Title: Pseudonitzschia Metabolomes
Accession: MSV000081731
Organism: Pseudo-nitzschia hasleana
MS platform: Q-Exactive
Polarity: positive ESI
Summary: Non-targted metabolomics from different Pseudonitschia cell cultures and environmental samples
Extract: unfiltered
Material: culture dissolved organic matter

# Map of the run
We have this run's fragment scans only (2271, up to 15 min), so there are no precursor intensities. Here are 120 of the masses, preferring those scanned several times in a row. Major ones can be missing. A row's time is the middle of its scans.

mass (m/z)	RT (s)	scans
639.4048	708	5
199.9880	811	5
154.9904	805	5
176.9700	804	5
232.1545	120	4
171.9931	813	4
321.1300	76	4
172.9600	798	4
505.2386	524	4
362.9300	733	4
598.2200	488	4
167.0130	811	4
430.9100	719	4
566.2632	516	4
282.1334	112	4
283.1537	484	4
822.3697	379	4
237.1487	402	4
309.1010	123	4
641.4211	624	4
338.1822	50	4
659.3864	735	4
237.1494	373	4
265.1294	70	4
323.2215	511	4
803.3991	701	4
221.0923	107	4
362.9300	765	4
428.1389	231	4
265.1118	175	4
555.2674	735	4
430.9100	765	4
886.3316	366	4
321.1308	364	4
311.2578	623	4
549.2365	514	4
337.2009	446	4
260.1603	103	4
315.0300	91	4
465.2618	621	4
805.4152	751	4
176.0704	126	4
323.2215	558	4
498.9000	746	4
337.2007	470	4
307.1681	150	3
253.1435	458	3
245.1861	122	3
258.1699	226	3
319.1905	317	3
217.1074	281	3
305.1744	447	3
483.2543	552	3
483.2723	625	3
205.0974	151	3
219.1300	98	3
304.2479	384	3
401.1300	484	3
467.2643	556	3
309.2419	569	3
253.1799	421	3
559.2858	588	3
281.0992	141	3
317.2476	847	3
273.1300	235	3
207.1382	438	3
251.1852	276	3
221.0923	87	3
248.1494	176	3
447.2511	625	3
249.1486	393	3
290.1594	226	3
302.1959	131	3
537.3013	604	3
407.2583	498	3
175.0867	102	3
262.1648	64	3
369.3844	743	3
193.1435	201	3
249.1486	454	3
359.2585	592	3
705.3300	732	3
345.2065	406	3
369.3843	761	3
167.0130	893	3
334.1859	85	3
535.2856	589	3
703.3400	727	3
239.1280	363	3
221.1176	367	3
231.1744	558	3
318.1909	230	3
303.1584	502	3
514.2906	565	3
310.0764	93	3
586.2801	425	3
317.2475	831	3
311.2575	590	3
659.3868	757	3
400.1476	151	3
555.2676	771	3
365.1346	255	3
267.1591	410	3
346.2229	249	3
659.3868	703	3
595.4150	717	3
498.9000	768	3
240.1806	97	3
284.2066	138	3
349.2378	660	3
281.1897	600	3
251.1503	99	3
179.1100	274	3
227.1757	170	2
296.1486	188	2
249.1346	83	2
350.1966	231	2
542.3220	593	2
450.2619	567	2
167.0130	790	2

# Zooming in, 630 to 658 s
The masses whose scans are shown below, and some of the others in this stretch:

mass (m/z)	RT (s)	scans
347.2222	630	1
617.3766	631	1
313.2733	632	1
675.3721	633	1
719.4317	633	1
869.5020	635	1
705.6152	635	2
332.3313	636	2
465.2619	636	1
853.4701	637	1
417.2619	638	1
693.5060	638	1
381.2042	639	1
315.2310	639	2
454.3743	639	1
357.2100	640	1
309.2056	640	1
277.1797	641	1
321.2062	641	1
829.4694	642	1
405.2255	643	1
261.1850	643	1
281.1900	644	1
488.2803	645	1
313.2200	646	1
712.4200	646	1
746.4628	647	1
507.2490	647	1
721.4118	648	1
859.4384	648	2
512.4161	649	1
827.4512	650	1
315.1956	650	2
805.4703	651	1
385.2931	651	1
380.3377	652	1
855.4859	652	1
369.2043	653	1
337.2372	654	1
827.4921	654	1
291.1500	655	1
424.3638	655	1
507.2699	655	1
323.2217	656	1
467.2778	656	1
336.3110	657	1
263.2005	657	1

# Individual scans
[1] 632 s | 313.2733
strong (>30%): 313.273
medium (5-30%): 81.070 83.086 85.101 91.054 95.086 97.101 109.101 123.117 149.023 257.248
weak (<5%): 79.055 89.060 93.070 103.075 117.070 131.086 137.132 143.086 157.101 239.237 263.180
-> Probably MG 16:0, C19H38O4, as [M+H-H2O]+.
Peaks:
- m/z 79.055 C6H7+
- m/z 81.070 C6H9+
- m/z 83.086 C6H11+
- m/z 85.101 C6H13+
- m/z 91.054 C7H7+
- m/z 93.070 C7H9+
- m/z 95.086 C7H11+
- m/z 97.101 C7H13+
- m/z 103.075 C5H11O2+
- m/z 109.101 C8H13+
- m/z 117.070 C9H9+
- m/z 123.117 C9H15+
- m/z 131.086 C10H11+
- m/z 137.132 C10H17+
- m/z 239.237 C16H31O+ (C3H6O2 lost)
- m/z 257.248 C16H33O2+ (C3H4O lost)
- m/z 313.273 C19H37O3+ (precursor)

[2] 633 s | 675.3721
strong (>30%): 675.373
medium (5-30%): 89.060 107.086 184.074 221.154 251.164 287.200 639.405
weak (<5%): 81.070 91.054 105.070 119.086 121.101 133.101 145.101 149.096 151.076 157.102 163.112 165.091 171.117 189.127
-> By mass alone: 171.117 C13H15+, 165.091 C10H13O2+, 163.112 C11H15O+, 157.102 C12H13+, 151.076 C9H11O2+, 149.096 C10H13O+, 133.101 C10H13+, 121.101 C9H13+, 119.086 C9H11+, 107.086 C8H11+, 105.070 C8H9+, 91.054 C7H7+, 89.060 C4H9O2+, 81.070 C6H9+. Ranked ion formulas (unconfirmed): C35H56NaO11+, score 0.13; C37H55O11+, score 0.11.

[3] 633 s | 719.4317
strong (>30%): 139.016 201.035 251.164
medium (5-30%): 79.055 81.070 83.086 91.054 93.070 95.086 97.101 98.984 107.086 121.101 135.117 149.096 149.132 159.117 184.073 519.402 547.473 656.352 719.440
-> By mass alone: 159.117 C12H15+, 149.132 C11H17+, 149.096 C10H13O+, 135.117 C10H15+, 121.101 C9H13+, 107.086 C8H11+, 97.101 C7H13+, 95.086 C7H11+, 93.070 C7H9+, 91.054 C7H7+, 83.086 C6H11+, 81.070 C6H9+, 79.055 C6H7+.

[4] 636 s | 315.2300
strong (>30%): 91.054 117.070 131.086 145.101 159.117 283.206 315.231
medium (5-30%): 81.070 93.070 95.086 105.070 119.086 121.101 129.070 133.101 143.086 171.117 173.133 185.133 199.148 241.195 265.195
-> Tentative: 14-(hydroxymethyl)-5,9-dimethyltetracyclo[11.2.1.0,.0,]hexadecan-5-ol (C19H32O2, [M+Na]+), CC1(O)CCCC2(C)C1CCC13CC(CO)C(CCC12)C3, or a close isomer. Class: Lipids and lipid-like molecules > Prenol lipids.
Peaks:
- m/z 81.070 C6H9+
- m/z 91.054 C7H7+
- m/z 93.070 C7H9+
- m/z 95.086 C7H11+
- m/z 105.070 C8H9+
- m/z 117.070 C9H9+
- m/z 119.086 C9H11+
- m/z 121.101 C9H13+
- m/z 129.070 C10H9+
- m/z 131.086 C10H11+
- m/z 133.101 C10H13+
- m/z 143.086 C11H11+
- m/z 145.101 C11H13+
- m/z 159.117 C12H15+
- m/z 171.117 C13H15+
- m/z 173.133 C13H17+
- m/z 315.231 C19H32NaO2+ (precursor)

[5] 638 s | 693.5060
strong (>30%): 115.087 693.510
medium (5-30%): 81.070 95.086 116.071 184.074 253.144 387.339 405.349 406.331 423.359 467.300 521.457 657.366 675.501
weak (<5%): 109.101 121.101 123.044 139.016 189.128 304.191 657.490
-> By mass alone: 116.071 C5H10NO2+, 115.087 C5H11N2O+, 95.086 C7H11+, 81.070 C6H9+. Ranked ion formulas (unconfirmed): C39H69N2O8+, score 0.28.

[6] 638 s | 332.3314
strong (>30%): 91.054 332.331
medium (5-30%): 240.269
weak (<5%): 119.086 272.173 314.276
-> The ion is C23H42N+. Likely class: Benzene and substituted derivatives.
Peaks:
- m/z 91.054 C7H7+
- m/z 240.269 C16H34N+ (C7H8 lost)
- m/z 332.331 C23H42N+ (precursor)

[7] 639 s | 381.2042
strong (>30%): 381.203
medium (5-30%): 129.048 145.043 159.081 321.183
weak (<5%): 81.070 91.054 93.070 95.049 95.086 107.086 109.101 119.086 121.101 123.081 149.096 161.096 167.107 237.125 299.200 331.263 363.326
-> Best ion formula, uncertain: C22H30NaO4+.
Peaks:
- m/z 81.070 C6H9+
- m/z 91.054 C7H7+
- m/z 93.070 C7H9+
- m/z 95.049 C6H7O+
- m/z 95.086 C7H11+
- m/z 107.086 C8H11+
- m/z 109.101 C8H13+
- m/z 119.086 C9H11+
- m/z 121.101 C9H13+
- m/z 123.081 C8H11O+
- m/z 149.096 C10H13O+
- m/z 159.081 C11H11O+
- m/z 161.096 C11H13O+
- m/z 167.107 C10H15O2+
- m/z 237.125 C15H18NaO+
- m/z 299.200 C20H27O2+ (C2H3NaO2 lost)
- m/z 321.183 C20H26NaO2+ (C2H4O2 lost)
- m/z 381.203 C22H30NaO4+ (precursor)

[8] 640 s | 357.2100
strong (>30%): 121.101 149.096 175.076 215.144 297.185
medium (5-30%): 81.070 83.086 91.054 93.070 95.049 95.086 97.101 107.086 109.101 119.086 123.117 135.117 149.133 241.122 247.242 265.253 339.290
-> By mass alone: 149.133 C11H17+, 149.096 C10H13O+, 135.117 C10H15+, 123.117 C9H15+, 121.101 C9H13+, 119.086 C9H11+, 109.101 C8H13+, 107.086 C8H11+, 97.101 C7H13+, 95.086 C7H11+, 95.049 C6H7O+, 93.070 C7H9+, 91.054 C7H7+, 83.086 C6H11+, 81.070 C6H9+. Ranked ion formulas (unconfirmed): C19H33O4S+, score 0.08.

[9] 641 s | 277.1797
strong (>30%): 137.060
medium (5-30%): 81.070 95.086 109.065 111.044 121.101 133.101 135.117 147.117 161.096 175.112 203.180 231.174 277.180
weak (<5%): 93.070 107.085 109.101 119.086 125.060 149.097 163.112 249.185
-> The ion is C17H25O3+.
Peaks:
- m/z 81.070 C6H9+
- m/z 95.086 C7H11+
- m/z 107.085 C8H11+
- m/z 109.065 C7H9O+
- m/z 111.044 C6H7O2+
- m/z 119.086 C9H11+
- m/z 121.101 C9H13+
- m/z 133.101 C10H13+
- m/z 135.117 C10H15+
- m/z 137.060 C8H9O2+
- m/z 147.117 C11H15+
- m/z 161.096 C11H13O+
- m/z 175.112 C12H15O+
- m/z 203.180 C15H23+ (C2H2O3 lost)
- m/z 231.174 C16H23O+ (CH2O2 lost)
- m/z 249.185 C16H25O2+ (CO lost)
- m/z 277.180 C17H25O3+ (precursor)

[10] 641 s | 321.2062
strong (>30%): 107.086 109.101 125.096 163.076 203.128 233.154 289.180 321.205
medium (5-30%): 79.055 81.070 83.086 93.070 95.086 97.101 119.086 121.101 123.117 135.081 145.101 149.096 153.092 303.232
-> C19H29O4+; most likely C19H28O4 as [M+H]+. No structure assigned.
Peaks:
- m/z 79.055 C6H7+
- m/z 81.070 C6H9+
- m/z 83.086 C6H11+
- m/z 93.070 C7H9+
- m/z 95.086 C7H11+
- m/z 97.101 C7H13+
- m/z 107.086 C8H11+
- m/z 109.101 C8H13+
- m/z 119.086 C9H11+
- m/z 121.101 C9H13+
- m/z 123.117 C9H15+
- m/z 125.096 C8H13O+
- m/z 135.081 C9H11O+
- m/z 145.101 C11H13+
- m/z 149.096 C10H13O+
- m/z 153.092 C9H13O2+
- m/z 163.076 C10H11O2+
- m/z 203.128 C10H19O4+
- m/z 233.154 C15H21O2+ (C4H8O2 lost)
- m/z 289.180 C18H25O3+ (CH4O lost)
- m/z 321.205 C19H29O4+ (precursor)

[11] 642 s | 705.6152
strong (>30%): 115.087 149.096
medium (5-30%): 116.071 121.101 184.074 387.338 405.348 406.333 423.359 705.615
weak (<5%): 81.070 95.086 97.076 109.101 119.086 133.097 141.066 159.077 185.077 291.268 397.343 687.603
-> C43H81N2O5+; most likely C43H80N2O5 as [M+H]+. No structure assigned.
Structure candidates for C43H80N2O5 [M+H]+, most likely first:
- CCCCCCCCC=CCCCCCCCC(=O)OC(CCCCCCCC=CCCCCCCCC)CC(=O)NC(CCCN)C(=O)O (in silico) 0.19
- CCCCCCCCC=CCCCCCCCC(=O)OC(C=CCCCCCCCC)CCCCCCCCC(=O)NC(CCCN)C(=O)O 0.06
- something else 0.75
Peaks:
- m/z 81.070 C6H9+
- m/z 95.086 C7H11+
- m/z 115.087 C5H11N2O+
- m/z 116.071 C5H10NO2+
- m/z 121.101 C9H13+
- m/z 149.096 C10H13O+
- m/z 387.338 C25H43N2O+
- m/z 405.348 C25H45N2O2+
- m/z 406.333 C25H44NO3+
- m/z 423.359 C25H47N2O3+
- m/z 705.615 C43H81N2O5+ (precursor)

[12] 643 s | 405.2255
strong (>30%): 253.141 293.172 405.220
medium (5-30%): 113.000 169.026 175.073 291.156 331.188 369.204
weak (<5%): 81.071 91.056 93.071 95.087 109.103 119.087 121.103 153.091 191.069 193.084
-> Ranked ion formulas (unconfirmed): C21H34NaO6+, score 0.09.

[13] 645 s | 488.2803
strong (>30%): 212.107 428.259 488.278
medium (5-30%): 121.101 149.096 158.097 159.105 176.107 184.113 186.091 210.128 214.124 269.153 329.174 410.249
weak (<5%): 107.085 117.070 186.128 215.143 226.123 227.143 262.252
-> Best ion formula, uncertain: C31H38NO4+.
Peaks:
- m/z 107.085 C8H11+
- m/z 117.070 C9H9+
- m/z 121.101 C9H13+
- m/z 149.096 C10H13O+
- m/z 158.097 C11H12N+
- m/z 159.105 C11H13N+•
- m/z 176.107 C11H14NO+
- m/z 184.113 C13H14N+
- m/z 186.091 C12H12NO+
- m/z 186.128 C13H16N+
- m/z 210.128 C15H16N+
- m/z 212.107 C14H14NO+
- m/z 214.124 C14H16NO+
- m/z 215.143 C15H19O+
- m/z 226.123 C15H16NO+
- m/z 227.143 C16H19O+
- m/z 269.153 C18H21O2+
- m/z 329.174 C20H25O4+
- m/z 410.249 C29H32NO+ (C2H6O3 lost)
- m/z 428.259 C29H34NO2+ (C2H4O2 lost)
- m/z 488.278 C31H38NO4+ (precursor)

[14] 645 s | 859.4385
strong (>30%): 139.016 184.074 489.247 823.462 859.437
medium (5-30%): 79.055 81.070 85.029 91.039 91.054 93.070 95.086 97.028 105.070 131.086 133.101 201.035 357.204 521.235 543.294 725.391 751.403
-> Losses from the precursor: HCl to 823.462. By mass alone: 133.101 C10H13+, 131.086 C10H11+, 105.070 C8H9+, 97.028 C5H5O2+, 95.086 C7H11+, 93.070 C7H9+, 91.054 C7H7+, 91.039 C3H7O3+, 85.029 C4H5O2+, 81.070 C6H9+, 79.055 C6H7+.

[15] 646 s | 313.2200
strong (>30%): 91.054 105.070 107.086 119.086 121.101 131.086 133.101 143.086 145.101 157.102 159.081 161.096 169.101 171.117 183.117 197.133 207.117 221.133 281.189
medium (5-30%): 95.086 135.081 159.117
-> By mass alone: 121.101 C9H13+, 107.086 C8H11+, 105.070 C8H9+, 95.086 C7H11+, 91.054 C7H7+.

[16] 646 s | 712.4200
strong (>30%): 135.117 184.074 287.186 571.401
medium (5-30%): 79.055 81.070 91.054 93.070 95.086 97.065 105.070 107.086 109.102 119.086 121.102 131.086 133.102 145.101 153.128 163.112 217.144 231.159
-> Losses from the precursor: C2H8NO4P to 571.401. By mass alone: 163.112 C11H15O+, 153.128 C10H17O+, 145.101 C11H13+, 135.117 C10H15+, 133.102 C10H13+, 131.086 C10H11+, 121.102 C9H13+, 119.086 C9H11+, 109.102 C8H13+, 107.086 C8H11+, 105.070 C8H9+, 97.065 C6H9O+, 95.086 C7H11+, 93.070 C7H9+, 91.054 C7H7+, 81.070 C6H9+, 79.055 C6H7+. Ranked ion formulas (unconfirmed): C37H63NO10P+, score 0.13.

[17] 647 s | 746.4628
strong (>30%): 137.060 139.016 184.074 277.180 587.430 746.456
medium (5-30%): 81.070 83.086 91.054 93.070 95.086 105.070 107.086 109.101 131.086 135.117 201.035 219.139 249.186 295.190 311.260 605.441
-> By mass alone: 135.117 C10H15+, 131.086 C10H11+, 109.101 C8H13+, 107.086 C8H11+, 105.070 C8H9+, 95.086 C7H11+, 93.070 C7H9+, 91.054 C7H7+, 83.086 C6H11+, 81.070 C6H9+.

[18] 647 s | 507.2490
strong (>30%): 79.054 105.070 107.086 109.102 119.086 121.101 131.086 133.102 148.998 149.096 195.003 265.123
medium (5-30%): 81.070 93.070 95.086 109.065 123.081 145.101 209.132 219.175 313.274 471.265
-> Best ion formula, uncertain: C29H35N2O6+.
Peaks:
- m/z 79.054 C6H7+
- m/z 81.070 C6H9+
- m/z 93.070 C7H9+
- m/z 95.086 C7H11+
- m/z 105.070 C8H9+
- m/z 107.086 C8H11+
- m/z 109.065 C7H9O+
- m/z 109.102 C8H13+
- m/z 119.086 C9H11+
- m/z 121.101 C9H13+
- m/z 123.081 C8H11O+
- m/z 131.086 C10H11+
- m/z 133.102 C10H13+
- m/z 145.101 C11H13+
- m/z 149.096 C10H13O+
- m/z 209.132 C16H17+
- m/z 219.175 C15H23O+
- m/z 265.123 C18H17O2+

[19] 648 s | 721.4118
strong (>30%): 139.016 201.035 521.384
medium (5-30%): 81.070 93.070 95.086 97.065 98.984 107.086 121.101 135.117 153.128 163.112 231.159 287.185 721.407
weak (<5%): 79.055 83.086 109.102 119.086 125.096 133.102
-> By mass alone: 163.112 C11H15O+, 153.128 C10H17O+, 135.117 C10H15+, 121.101 C9H13+, 107.086 C8H11+, 97.065 C6H9O+, 95.086 C7H11+, 93.070 C7H9+, 81.070 C6H9+.

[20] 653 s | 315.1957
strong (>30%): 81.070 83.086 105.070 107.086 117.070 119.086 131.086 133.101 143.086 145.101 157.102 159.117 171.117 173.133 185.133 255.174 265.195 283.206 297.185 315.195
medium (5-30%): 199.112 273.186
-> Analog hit: FA 20:5;O | [M+H-H2O]+ | delta +13.9793 | +O -H2. 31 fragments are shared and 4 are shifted. Ion formula C20H27O3+. Suggests CH2 oxidized to a carbonyl. The formula is firmer than the structure.
Peaks:
- m/z 81.070 C6H9+
- m/z 83.086 C6H11+
- m/z 105.070 C8H9+
- m/z 107.086 C8H11+
- m/z 117.070 C9H9+
- m/z 119.086 C9H11+
- m/z 131.086 C10H11+
- m/z 133.101 C10H13+
- m/z 143.086 C11H11+
- m/z 145.101 C11H13+
- m/z 157.102 C12H13+
- m/z 159.117 C12H15+
- m/z 171.117 C13H15+
- m/z 173.133 C13H17+
- m/z 185.133 C14H17+
- m/z 199.112 C14H15O+
- m/z 255.174 C18H23O+ (C2H4O2 lost)
- m/z 297.185 C20H25O2+ (H2O lost)
- m/z 315.195 C20H27O3+ (precursor)

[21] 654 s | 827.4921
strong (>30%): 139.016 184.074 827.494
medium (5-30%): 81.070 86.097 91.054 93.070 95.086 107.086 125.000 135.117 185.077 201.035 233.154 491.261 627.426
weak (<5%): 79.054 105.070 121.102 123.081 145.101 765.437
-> By mass alone: 135.117 C10H15+, 107.086 C8H11+, 95.086 C7H11+, 93.070 C7H9+, 91.054 C7H7+, 86.097 C5H12N+, 81.070 C6H9+.

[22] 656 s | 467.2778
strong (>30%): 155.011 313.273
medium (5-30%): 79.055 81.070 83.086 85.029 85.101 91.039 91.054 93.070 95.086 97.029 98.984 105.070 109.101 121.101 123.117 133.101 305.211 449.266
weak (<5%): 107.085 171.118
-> Best ion formula, uncertain: C22H44O8P+. Likely class: Glycerophospholipids.
Peaks:
- m/z 79.055 C6H7+
- m/z 81.070 C6H9+
- m/z 83.086 C6H11+
- m/z 85.029 C4H5O2+
- m/z 85.101 C6H13+
- m/z 91.039 C3H7O3+
- m/z 91.054 C7H7+
- m/z 93.070 C7H9+
- m/z 95.086 C7H11+
- m/z 97.029 C5H5O2+
- m/z 98.984 H4O4P+
- m/z 105.070 C8H9+
- m/z 107.085 C8H11+
- m/z 109.101 C8H13+
- m/z 121.101 C9H13+
- m/z 123.117 C9H15+
- m/z 133.101 C10H13+
- m/z 155.011 C3H8O5P+
- m/z 171.118 C13H15+
- m/z 305.211 C19H29O3+
- m/z 313.273 C19H37O3+
- m/z 449.266 C22H42O7P+ (H2O lost)

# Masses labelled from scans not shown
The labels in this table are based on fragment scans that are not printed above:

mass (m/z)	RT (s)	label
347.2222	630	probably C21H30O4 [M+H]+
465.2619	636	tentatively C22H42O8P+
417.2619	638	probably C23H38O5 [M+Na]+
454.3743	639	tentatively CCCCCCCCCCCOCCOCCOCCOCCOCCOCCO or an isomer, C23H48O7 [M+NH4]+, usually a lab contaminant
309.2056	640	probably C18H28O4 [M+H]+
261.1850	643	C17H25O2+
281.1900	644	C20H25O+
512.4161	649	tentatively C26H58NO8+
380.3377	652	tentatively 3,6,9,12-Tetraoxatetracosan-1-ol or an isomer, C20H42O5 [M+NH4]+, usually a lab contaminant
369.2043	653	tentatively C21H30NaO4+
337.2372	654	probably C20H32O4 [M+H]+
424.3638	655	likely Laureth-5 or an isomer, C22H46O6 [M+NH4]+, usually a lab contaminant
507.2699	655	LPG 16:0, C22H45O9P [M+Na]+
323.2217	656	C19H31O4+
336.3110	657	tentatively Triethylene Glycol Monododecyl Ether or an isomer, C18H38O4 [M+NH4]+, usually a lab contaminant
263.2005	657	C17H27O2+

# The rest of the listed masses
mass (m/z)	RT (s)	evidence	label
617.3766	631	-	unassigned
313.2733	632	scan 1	likely MG 16:0, C19H38O4 [M+H-H2O]+
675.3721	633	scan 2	unassigned
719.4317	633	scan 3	unassigned
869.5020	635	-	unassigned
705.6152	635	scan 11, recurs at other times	probably C43H80N2O5 [M+H]+ (perhaps background, or a peak's tail)
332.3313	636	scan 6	C23H42N+
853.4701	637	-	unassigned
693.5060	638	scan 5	unassigned
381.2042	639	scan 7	tentatively C22H30NaO4+
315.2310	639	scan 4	tentatively 14-(hydroxymethyl)-5,9-dimethyltetracyclo[11.2.1.0,.0,]hexadecan-5-ol or an isomer, C19H32O2 [M+Na]+
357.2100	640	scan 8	unassigned
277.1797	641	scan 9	C17H25O3+
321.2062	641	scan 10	probably C19H28O4 [M+H]+
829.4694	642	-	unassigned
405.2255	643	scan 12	unassigned
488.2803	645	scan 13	tentatively C31H38NO4+
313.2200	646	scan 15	unassigned
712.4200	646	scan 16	unassigned
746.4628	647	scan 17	unassigned
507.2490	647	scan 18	tentatively C29H35N2O6+
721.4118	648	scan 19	unassigned
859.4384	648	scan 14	unassigned
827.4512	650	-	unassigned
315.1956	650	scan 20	C20H27O3+
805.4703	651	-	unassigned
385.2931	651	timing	probably [M+Na]+ of the molecule that gives 380.3377 (tentatively 3,6,9,12-Tetraoxatetracosan-1-ol or an isomer), usually a lab contaminant
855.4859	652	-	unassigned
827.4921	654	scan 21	unassigned
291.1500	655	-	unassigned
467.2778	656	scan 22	tentatively C22H44O8P+

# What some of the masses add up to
- At 652 s, 2 masses probably come from one molecule, tentatively 3,6,9,12-Tetraoxatetracosan-1-ol or an isomer (C20H42O5), usually a lab contaminant: 380.3377 [M+NH4]+ and 385.2931 [M+Na]+.